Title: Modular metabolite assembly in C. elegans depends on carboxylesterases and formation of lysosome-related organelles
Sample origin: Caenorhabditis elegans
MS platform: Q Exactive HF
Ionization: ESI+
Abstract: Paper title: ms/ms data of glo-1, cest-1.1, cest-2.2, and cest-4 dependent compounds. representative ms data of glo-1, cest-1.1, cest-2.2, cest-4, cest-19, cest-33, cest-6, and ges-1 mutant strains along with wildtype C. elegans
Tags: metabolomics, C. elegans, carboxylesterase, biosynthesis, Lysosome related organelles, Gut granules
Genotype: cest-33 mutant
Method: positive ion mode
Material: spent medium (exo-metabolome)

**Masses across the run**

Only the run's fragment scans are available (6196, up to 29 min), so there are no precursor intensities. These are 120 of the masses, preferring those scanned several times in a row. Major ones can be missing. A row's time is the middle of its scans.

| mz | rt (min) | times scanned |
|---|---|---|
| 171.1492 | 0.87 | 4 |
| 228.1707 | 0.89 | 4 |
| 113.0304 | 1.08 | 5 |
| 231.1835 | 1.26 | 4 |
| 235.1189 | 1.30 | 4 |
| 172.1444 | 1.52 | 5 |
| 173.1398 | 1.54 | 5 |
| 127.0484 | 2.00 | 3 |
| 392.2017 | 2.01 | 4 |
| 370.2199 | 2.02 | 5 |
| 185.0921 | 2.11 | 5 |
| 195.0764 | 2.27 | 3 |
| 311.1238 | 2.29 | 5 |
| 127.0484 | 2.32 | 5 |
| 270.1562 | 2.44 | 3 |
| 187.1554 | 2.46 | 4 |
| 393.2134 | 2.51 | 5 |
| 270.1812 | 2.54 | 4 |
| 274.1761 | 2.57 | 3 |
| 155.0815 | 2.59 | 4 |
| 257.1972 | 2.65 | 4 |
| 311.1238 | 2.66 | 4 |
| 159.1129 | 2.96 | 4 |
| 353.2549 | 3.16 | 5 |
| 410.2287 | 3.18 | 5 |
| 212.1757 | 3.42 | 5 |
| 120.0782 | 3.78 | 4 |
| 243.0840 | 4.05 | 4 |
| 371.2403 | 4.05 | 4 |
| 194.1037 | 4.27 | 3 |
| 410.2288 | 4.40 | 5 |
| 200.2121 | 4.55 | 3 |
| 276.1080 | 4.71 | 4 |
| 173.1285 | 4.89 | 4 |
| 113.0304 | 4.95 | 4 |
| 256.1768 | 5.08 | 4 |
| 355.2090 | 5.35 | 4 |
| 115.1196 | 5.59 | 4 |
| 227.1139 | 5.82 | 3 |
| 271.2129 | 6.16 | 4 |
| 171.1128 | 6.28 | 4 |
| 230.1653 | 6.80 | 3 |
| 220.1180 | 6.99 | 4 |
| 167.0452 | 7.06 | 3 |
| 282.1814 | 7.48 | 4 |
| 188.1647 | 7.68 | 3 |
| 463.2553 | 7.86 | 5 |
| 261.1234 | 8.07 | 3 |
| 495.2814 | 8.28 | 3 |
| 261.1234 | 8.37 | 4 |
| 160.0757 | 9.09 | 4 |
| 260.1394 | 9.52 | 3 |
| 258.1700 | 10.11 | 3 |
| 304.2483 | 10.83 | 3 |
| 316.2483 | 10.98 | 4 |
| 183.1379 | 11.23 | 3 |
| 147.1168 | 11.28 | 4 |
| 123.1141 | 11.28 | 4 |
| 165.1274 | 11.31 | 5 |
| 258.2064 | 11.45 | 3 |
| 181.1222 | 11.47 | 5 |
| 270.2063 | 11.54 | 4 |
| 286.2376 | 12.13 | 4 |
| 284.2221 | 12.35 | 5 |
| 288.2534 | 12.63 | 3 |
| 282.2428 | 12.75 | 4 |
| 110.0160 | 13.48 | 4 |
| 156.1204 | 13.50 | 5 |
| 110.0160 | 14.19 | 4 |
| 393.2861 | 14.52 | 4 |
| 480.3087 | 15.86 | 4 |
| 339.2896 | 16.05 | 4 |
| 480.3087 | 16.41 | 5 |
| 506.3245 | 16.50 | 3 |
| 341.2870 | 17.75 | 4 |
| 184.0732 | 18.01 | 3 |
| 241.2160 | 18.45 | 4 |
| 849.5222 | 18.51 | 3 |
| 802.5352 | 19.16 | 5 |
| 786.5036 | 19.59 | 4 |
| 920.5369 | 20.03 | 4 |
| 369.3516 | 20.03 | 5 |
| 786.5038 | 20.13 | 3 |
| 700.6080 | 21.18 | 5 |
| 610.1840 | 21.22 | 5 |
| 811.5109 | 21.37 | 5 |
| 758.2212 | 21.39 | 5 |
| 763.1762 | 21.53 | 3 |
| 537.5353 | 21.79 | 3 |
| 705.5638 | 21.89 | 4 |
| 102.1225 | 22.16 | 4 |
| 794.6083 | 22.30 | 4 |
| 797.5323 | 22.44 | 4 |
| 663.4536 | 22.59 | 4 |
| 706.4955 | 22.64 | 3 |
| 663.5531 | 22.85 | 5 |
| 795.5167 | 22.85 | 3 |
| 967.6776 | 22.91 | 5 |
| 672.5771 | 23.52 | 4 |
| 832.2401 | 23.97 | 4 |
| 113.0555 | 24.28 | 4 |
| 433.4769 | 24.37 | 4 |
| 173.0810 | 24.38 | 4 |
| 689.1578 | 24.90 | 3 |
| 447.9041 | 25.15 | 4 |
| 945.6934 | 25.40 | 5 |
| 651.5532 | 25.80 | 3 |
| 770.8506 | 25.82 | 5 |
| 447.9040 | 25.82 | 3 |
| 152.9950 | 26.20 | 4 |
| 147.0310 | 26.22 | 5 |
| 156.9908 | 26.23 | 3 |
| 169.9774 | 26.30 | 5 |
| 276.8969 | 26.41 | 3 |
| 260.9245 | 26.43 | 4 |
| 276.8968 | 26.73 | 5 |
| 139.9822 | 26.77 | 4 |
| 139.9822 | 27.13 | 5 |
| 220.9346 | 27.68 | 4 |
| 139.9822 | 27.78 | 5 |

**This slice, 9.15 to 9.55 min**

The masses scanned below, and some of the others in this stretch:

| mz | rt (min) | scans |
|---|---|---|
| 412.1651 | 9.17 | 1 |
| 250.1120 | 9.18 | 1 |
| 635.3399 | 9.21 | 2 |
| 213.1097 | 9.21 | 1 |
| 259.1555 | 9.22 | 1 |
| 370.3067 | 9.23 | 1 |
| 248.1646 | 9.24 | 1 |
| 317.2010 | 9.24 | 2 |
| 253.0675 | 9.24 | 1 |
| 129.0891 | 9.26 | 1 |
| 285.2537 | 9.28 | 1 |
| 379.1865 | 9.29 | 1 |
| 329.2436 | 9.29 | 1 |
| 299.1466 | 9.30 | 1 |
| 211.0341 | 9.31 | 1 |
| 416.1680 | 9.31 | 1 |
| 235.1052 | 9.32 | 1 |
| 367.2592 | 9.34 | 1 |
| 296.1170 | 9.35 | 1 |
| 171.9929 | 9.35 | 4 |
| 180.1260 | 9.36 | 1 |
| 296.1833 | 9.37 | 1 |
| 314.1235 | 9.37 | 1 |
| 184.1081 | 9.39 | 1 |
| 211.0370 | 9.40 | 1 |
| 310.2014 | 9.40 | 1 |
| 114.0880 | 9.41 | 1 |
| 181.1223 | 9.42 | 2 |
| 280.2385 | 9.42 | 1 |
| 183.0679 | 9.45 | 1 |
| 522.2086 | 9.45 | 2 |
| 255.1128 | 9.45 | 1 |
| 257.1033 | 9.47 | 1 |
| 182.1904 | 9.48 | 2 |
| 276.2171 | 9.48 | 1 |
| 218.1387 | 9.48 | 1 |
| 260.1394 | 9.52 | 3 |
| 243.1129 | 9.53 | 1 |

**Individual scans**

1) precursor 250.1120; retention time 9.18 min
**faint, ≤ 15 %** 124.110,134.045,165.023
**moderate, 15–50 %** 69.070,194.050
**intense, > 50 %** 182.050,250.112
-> Likely formula C11H15N5S ([M+H]+, ion C11H16N5S+). (p = 0.98).
Fragment ions:
- 69.070 C5H9+
- 134.045 C5H4N5+
- 165.023 C6H5N4S+ (C5H11N lost)
- 182.050 C6H8N5S+ (C5H8 lost)
- 194.050 C7H8N5S+ (C4H8 lost)
- 250.112 C11H16N5S+ (precursor)
Candidates for C11H15N5S [M+H]+, with the chance of each:
- N-(3-methylbut-2-enyl)-2-methylsulfanyl-7H-purin-6-amine, CSc1nc(NCC=C(C)C)c2[nH]cnc2n1, p=0.37
- not listed, p=0.63

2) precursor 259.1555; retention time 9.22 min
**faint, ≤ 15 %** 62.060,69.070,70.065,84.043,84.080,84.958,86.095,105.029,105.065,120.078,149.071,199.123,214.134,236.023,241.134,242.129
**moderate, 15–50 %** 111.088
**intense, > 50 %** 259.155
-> Neutral losses: NH3 to 242.129, CH3NO to 214.134. By mass alone: 70.065 C4H8N+, 69.070 C5H9+.

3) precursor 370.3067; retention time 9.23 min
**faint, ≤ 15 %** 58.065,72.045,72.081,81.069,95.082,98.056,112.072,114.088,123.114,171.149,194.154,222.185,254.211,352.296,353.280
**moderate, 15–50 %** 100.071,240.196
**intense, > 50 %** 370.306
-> Tentative composition C20H40N3O3+.

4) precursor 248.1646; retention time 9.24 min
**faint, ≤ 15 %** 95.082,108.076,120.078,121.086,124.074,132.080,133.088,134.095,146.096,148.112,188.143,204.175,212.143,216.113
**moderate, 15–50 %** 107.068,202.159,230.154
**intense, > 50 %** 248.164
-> Likely formula C15H21NO2 ([M+H]+, ion C15H22NO2+). (p = 0.84).
Fragment ions:
- 132.080 C9H10N+
- 134.095 C9H12N+
- 146.096 C10H12N+
- 148.112 C10H14N+
- 188.143 C13H18N+ (C2H4O2 lost)
- 202.159 C14H20N+ (CH2O2 lost)
- 204.175 C14H22N+ (CO2 lost)
- 212.143 C15H18N+ (2 H2O lost)
- 216.113 C14H16O2+•
- 230.154 C15H20NO+ (H2O lost)
- 248.164 C15H22NO2+ (precursor)
Candidates for C15H21NO2 [M+H]+, with the chance of each:
- 2-[3-methyl-1-(4-methylphenyl)piperidin-3-yl]acetic acid, Cc1ccc(N2CCCC(C)(CC(=O)O)C2)cc1, p=0.10
- 2-[3-methyl-1-(3-methylphenyl)piperidin-3-yl]acetic acid, Cc1cccc(N2CCCC(C)(CC(=O)O)C2)c1, p=0.07
- 2-[3-methyl-1-(2-methylphenyl)piperidin-3-yl]acetic acid, Cc1ccccc1N1CCCC(C)(CC(=O)O)C1, p=0.05
- not listed, p=0.78

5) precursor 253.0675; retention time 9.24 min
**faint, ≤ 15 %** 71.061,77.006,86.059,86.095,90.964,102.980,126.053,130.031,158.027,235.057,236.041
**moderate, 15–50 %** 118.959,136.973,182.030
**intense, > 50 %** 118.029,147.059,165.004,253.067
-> Likely formula C8H16N2O3S2 ([M+H]+, ion C8H17N2O3S2+). (p = 0.88). Class: Carboxylic acids and derivatives.
Fragment ions:
- 71.061 C3H7N2+
- 77.006 C2H5OS+
- 86.059 C4H8NO+
- 118.029 C7H4NO+
- 130.031 C5H8NOS+
- 136.973 C3H5O2S2+
- 147.059 C5H11N2OS+
- 158.027 C6H8NO2S+
- 165.004 C5H9O2S2+ (C3H8N2O lost)
- 182.030 C5H12NO2S2+ (C3H5NO lost)
- 236.041 C8H14NO3S2+ (NH3 lost)
- 253.067 C8H17N2O3S2+ (precursor)
Candidates for C8H16N2O3S2 [M+H]+, with the chance of each:
- NCCC(=O)NCCSSCCC(=O)O (in silico), p=0.20
- not listed, p=0.80

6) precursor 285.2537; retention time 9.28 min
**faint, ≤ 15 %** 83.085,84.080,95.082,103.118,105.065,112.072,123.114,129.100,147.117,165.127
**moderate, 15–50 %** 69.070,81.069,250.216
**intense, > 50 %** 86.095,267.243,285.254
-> Likely formula C16H32N2O2 ([M+H]+, ion C16H33N2O2+). (p = 0.74).
Fragment ions:
- 69.070 C5H9+
- 81.069 C6H9+
- 83.085 C6H11+
- 86.095 C5H12N+
- 105.065 C3H9N2O2+
- 147.117 C11H15+
- 250.216 C16H28NO+ (H2O + NH3 lost)
- 267.243 C16H31N2O+ (H2O lost)
- 285.254 C16H33N2O2+ (precursor)

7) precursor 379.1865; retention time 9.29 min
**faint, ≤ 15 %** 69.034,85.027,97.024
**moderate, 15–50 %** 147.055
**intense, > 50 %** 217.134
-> Tentative composition C19H27N2O6+. (p = 0.70).
Fragment ions:
- 85.027 C4H5O2+
- 147.055 C8H7N2O+
- 217.134 C13H17N2O+
Candidates for C19H26N2O6 [M+H]+, with the chance of each:
- CCc1ccc(Cc2c(OC3OC(CO)C(O)C(O)C3O)n[nH]c2C)cc1, p=0.13
- not listed, p=0.87

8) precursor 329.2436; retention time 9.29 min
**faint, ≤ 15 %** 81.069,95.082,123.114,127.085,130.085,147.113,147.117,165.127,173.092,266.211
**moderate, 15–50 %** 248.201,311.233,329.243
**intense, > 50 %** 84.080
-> Likely formula C17H32N2O4 ([M+H]+, ion C17H33N2O4+). (p = 0.96).
Fragment ions:
- 81.069 C6H9+
- 84.080 C5H10N+
- 130.085 C6H12NO2+
- 147.113 C6H15N2O2+
- 248.201 C16H26NO+
- 266.211 C16H28NO2+ (CH5NO2 lost)
- 311.233 C17H31N2O3+ (H2O lost)
- 329.243 C17H33N2O4+ (precursor)

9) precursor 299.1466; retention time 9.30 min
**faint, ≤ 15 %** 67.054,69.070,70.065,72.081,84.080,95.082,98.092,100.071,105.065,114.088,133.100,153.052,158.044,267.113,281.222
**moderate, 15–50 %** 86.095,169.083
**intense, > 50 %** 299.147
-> By mass alone: 105.065 C3H9N2O2+, 72.081 C4H10N+, 70.065 C4H8N+, 69.070 C5H9+, 67.054 C5H7+.

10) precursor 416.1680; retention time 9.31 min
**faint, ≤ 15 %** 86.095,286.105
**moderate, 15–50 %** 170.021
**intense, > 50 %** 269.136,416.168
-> No annotation.

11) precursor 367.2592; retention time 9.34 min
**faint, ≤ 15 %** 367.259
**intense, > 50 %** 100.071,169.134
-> Tentative composition C20H35N2O4+.

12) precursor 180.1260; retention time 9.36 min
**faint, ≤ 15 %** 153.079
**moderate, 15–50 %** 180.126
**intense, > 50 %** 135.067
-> [M+H]+ of C6H18N3OP; best candidate, uncertain: Hexamethylphosphoramide, CN(C)P(=O)(N(C)C)N(C)C. This spectrum alone may not be enough to confirm it. (p = 0.66).
Fragment ions:
- 135.067 C4H12N2OP+ (C2H7N lost)
- 180.126 C6H19N3OP+ (precursor)
Candidates for C6H18N3OP [M+H]+, with the chance of each:
- Hexamethylphosphoramide, CN(C)P(=O)(N(C)C)N(C)C, p=0.66
- not listed, p=0.34

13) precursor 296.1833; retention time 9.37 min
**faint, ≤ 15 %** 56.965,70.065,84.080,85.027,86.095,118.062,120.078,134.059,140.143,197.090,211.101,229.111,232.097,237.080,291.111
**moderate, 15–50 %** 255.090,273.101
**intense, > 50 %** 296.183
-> Tentative composition C14H27NNaO4+. Another ion of the same compound would help confirm this.

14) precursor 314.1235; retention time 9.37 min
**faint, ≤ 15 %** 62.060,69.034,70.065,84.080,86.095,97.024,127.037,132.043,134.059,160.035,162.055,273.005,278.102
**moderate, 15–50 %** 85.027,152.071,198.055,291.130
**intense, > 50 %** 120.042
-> Likely formula C14H19NO7 ([M+H]+, ion C14H20NO7+). (p = 0.95). Class: Benzene and substituted derivatives.
Fragment ions:
- 62.060 C2H8NO+
- 69.034 C4H5O+
- 70.065 C4H8N+
- 84.080 C5H10N+
- 85.027 C4H5O2+
- 86.095 C5H12N+
- 132.043 C8H6NO+
- 134.059 C8H8NO+
- 152.071 C8H10NO2+
- 162.055 C9H8NO2+
- 198.055 C12H8NO2+
Candidates for C14H19NO7 [M+H]+, with the chance of each:
- COC(=O)c1ccccc1NC1OC(CO)C(O)C(O)C1O (in silico), p=0.13
- not listed, p=0.87

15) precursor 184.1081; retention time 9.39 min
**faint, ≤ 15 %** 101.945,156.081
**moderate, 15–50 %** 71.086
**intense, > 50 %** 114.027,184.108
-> Likely formula C8H13N3O2 ([M+H]+, ion C8H14N3O2+).

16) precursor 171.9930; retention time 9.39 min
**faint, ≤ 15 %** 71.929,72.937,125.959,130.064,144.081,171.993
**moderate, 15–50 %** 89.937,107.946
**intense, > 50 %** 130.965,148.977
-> Reads as inorganic or metal-containing ion. (p = 0.80)

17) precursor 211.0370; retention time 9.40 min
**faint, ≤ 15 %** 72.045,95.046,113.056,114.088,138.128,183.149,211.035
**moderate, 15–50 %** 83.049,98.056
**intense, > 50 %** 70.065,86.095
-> By mass alone: 83.049 C5H7O+, 70.065 C4H8N+.

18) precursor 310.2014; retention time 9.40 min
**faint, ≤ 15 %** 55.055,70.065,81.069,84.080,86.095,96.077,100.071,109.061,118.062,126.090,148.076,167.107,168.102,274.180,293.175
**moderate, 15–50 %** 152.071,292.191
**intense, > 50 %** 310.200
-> The ion is C17H28NO4+. (p = 0.96).
Fragment ions:
- 55.055 C4H7+
- 70.065 C4H8N+
- 81.069 C6H9+
- 84.080 C5H10N+
- 86.095 C5H12N+
- 148.076 C9H10NO+
- 152.071 C8H10NO2+
- 167.107 C10H15O2+
- 168.102 C9H14NO2+
- 274.180 C17H24NO2+ (2 H2O lost)
- 292.191 C17H26NO3+ (H2O lost)
- 310.200 C17H28NO4+ (precursor)

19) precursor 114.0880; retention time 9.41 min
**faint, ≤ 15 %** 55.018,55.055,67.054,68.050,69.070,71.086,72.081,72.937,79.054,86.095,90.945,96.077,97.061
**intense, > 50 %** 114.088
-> Neutral losses: NH3 to 97.061, H2O to 96.077.

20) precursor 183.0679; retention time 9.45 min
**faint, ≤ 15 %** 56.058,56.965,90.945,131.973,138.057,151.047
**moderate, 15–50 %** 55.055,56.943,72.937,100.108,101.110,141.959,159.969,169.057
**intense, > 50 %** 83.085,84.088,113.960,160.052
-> No annotation.

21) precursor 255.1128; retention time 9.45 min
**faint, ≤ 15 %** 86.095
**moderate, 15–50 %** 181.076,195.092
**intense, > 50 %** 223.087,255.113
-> Tentatively Infractin, COC(=O)CCc1nccc2c1[nH]c1ccccc12 or a related isomer (C15H14N2O2, [M+H]+). (p = 0.51).
Fragment ions:
- 181.076 C12H9N2+ (C3H6O2 lost)
- 195.092 C13H11N2+ (C2H4O2 lost)
- 223.087 C14H11N2O+ (CH4O lost)
- 255.113 C15H15N2O2+ (precursor)
Candidates for C15H14N2O2 [M+H]+, with the chance of each:
- Infractin, COC(=O)CCc1nccc2c1[nH]c1ccccc12, p=0.26
- 11b-methoxy-2,11-dihydro-1H-indolizino[8,7-b]indol-3-one, COC12CCC(=O)N1C=Cc1c2[nH]c2ccccc12, p=0.04
- not listed, p=0.70

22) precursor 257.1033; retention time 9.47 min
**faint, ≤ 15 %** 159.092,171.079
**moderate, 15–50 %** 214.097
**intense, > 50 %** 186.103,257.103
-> [M+H]+ of C13H12N4O2, probably Lumiflavin, Cc1cc2nc3c(O)nc(=O)nc-3n(C)c2cc1C. (p = 0.82). Class: Pteridines and derivatives.
Fragment ions:
- 159.092 C10H11N2+ (C3H2N2O2 lost)
- 186.103 C11H12N3+ (C2HNO2 lost)
- 214.097 C12H12N3O+ (HNCO lost)
- 257.103 C13H13N4O2+ (precursor)
Candidates for C13H12N4O2 [M+H]+, with the chance of each:
- Lumiflavin, Cc1cc2nc3c(O)nc(=O)nc-3n(C)c2cc1C, p=0.82
- not listed, p=0.18

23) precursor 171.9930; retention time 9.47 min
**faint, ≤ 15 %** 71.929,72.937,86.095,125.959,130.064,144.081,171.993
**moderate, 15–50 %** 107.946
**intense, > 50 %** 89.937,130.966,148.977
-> Reads as inorganic or metal-containing ion. (p = 0.80)

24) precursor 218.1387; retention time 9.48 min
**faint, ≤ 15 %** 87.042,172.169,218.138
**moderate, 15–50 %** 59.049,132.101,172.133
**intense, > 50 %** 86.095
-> Tentative composition C10H20NO4+. This spectrum alone may not be enough to confirm it. (p = 0.83).
Fragment ions:
- 59.049 C3H7O+
- 86.095 C5H12N+
- 132.101 C6H14NO2+ (C4H6O2 lost)
- 172.133 C9H18NO2+ (CH2O2 lost)
- 218.138 C10H20NO4+ (precursor)

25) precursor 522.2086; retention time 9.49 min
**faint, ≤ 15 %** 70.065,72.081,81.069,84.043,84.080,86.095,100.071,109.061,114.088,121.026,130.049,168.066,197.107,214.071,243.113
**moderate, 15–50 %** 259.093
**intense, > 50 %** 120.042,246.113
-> By mass alone: 81.069 C6H9+, 72.081 C4H10N+, 70.065 C4H8N+.

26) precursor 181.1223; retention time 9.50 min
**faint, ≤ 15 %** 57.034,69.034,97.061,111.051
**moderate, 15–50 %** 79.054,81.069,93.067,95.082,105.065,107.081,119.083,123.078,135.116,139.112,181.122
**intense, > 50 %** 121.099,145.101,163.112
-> The ion is C11H17O2+. A better scan would help confirm this.

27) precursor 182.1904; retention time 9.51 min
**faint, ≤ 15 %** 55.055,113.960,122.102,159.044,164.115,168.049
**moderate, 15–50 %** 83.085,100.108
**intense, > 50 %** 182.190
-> Tentative composition C12H24N+. This spectrum alone may not be enough to confirm it. (p = 0.79).
Fragment ions:
- 55.055 C4H7+
- 83.085 C6H11+ (C6H13N lost)
- 182.190 C12H24N+ (precursor)

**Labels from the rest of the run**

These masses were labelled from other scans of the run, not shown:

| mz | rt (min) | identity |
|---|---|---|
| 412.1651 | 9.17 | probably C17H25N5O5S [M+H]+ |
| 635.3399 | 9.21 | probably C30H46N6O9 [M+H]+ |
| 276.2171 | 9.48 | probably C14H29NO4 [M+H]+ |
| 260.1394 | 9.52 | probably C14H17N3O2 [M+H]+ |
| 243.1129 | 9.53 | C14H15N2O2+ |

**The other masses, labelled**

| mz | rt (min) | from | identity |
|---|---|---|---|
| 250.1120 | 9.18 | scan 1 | probably C11H15N5S [M+H]+ |
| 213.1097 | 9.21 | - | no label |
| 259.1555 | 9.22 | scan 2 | no label |
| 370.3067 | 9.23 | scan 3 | tentatively C20H40N3O3+ |
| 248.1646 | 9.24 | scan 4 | probably C15H21NO2 [M+H]+ |
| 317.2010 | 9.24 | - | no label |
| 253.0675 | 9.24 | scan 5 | probably C8H16N2O3S2 [M+H]+ |
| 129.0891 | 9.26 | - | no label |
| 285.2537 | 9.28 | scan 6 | probably C16H32N2O2 [M+H]+ |
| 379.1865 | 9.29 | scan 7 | tentatively C19H27N2O6+ |
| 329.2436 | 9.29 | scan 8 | probably C17H32N2O4 [M+H]+ |
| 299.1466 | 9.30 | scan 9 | no label |
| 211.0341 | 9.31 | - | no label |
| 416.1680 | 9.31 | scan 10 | no label |
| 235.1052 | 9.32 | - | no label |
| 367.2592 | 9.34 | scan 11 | tentatively C20H35N2O4+ |
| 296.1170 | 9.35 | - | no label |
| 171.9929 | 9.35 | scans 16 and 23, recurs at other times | probably an inorganic or metal-containing ion (perhaps background, or a peak's tail) |
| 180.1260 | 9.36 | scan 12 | tentatively Hexamethylphosphoramide, C6H18N3OP [M+H]+, usually a lab contaminant |
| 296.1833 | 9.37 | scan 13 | tentatively C14H27NNaO4+ |
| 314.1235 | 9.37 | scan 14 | probably C14H19NO7 [M+H]+ |
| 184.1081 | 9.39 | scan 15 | probably C8H13N3O2 [M+H]+ |
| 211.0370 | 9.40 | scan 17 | no label |
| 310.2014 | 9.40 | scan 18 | C17H28NO4+ |
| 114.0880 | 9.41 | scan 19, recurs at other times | no label (perhaps background, or a peak's tail) |
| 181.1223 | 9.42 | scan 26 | probably C11H17O2+ |
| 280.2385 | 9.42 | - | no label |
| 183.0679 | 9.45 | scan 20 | no label |
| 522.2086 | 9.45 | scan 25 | no label |
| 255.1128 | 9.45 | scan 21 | tentatively Infractin or an isomer, C15H14N2O2 [M+H]+ |
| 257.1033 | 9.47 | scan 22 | likely Lumiflavin, C13H12N4O2 [M+H]+ |
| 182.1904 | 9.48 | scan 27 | tentatively C12H24N+ |
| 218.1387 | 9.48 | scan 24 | tentatively C10H20NO4+ |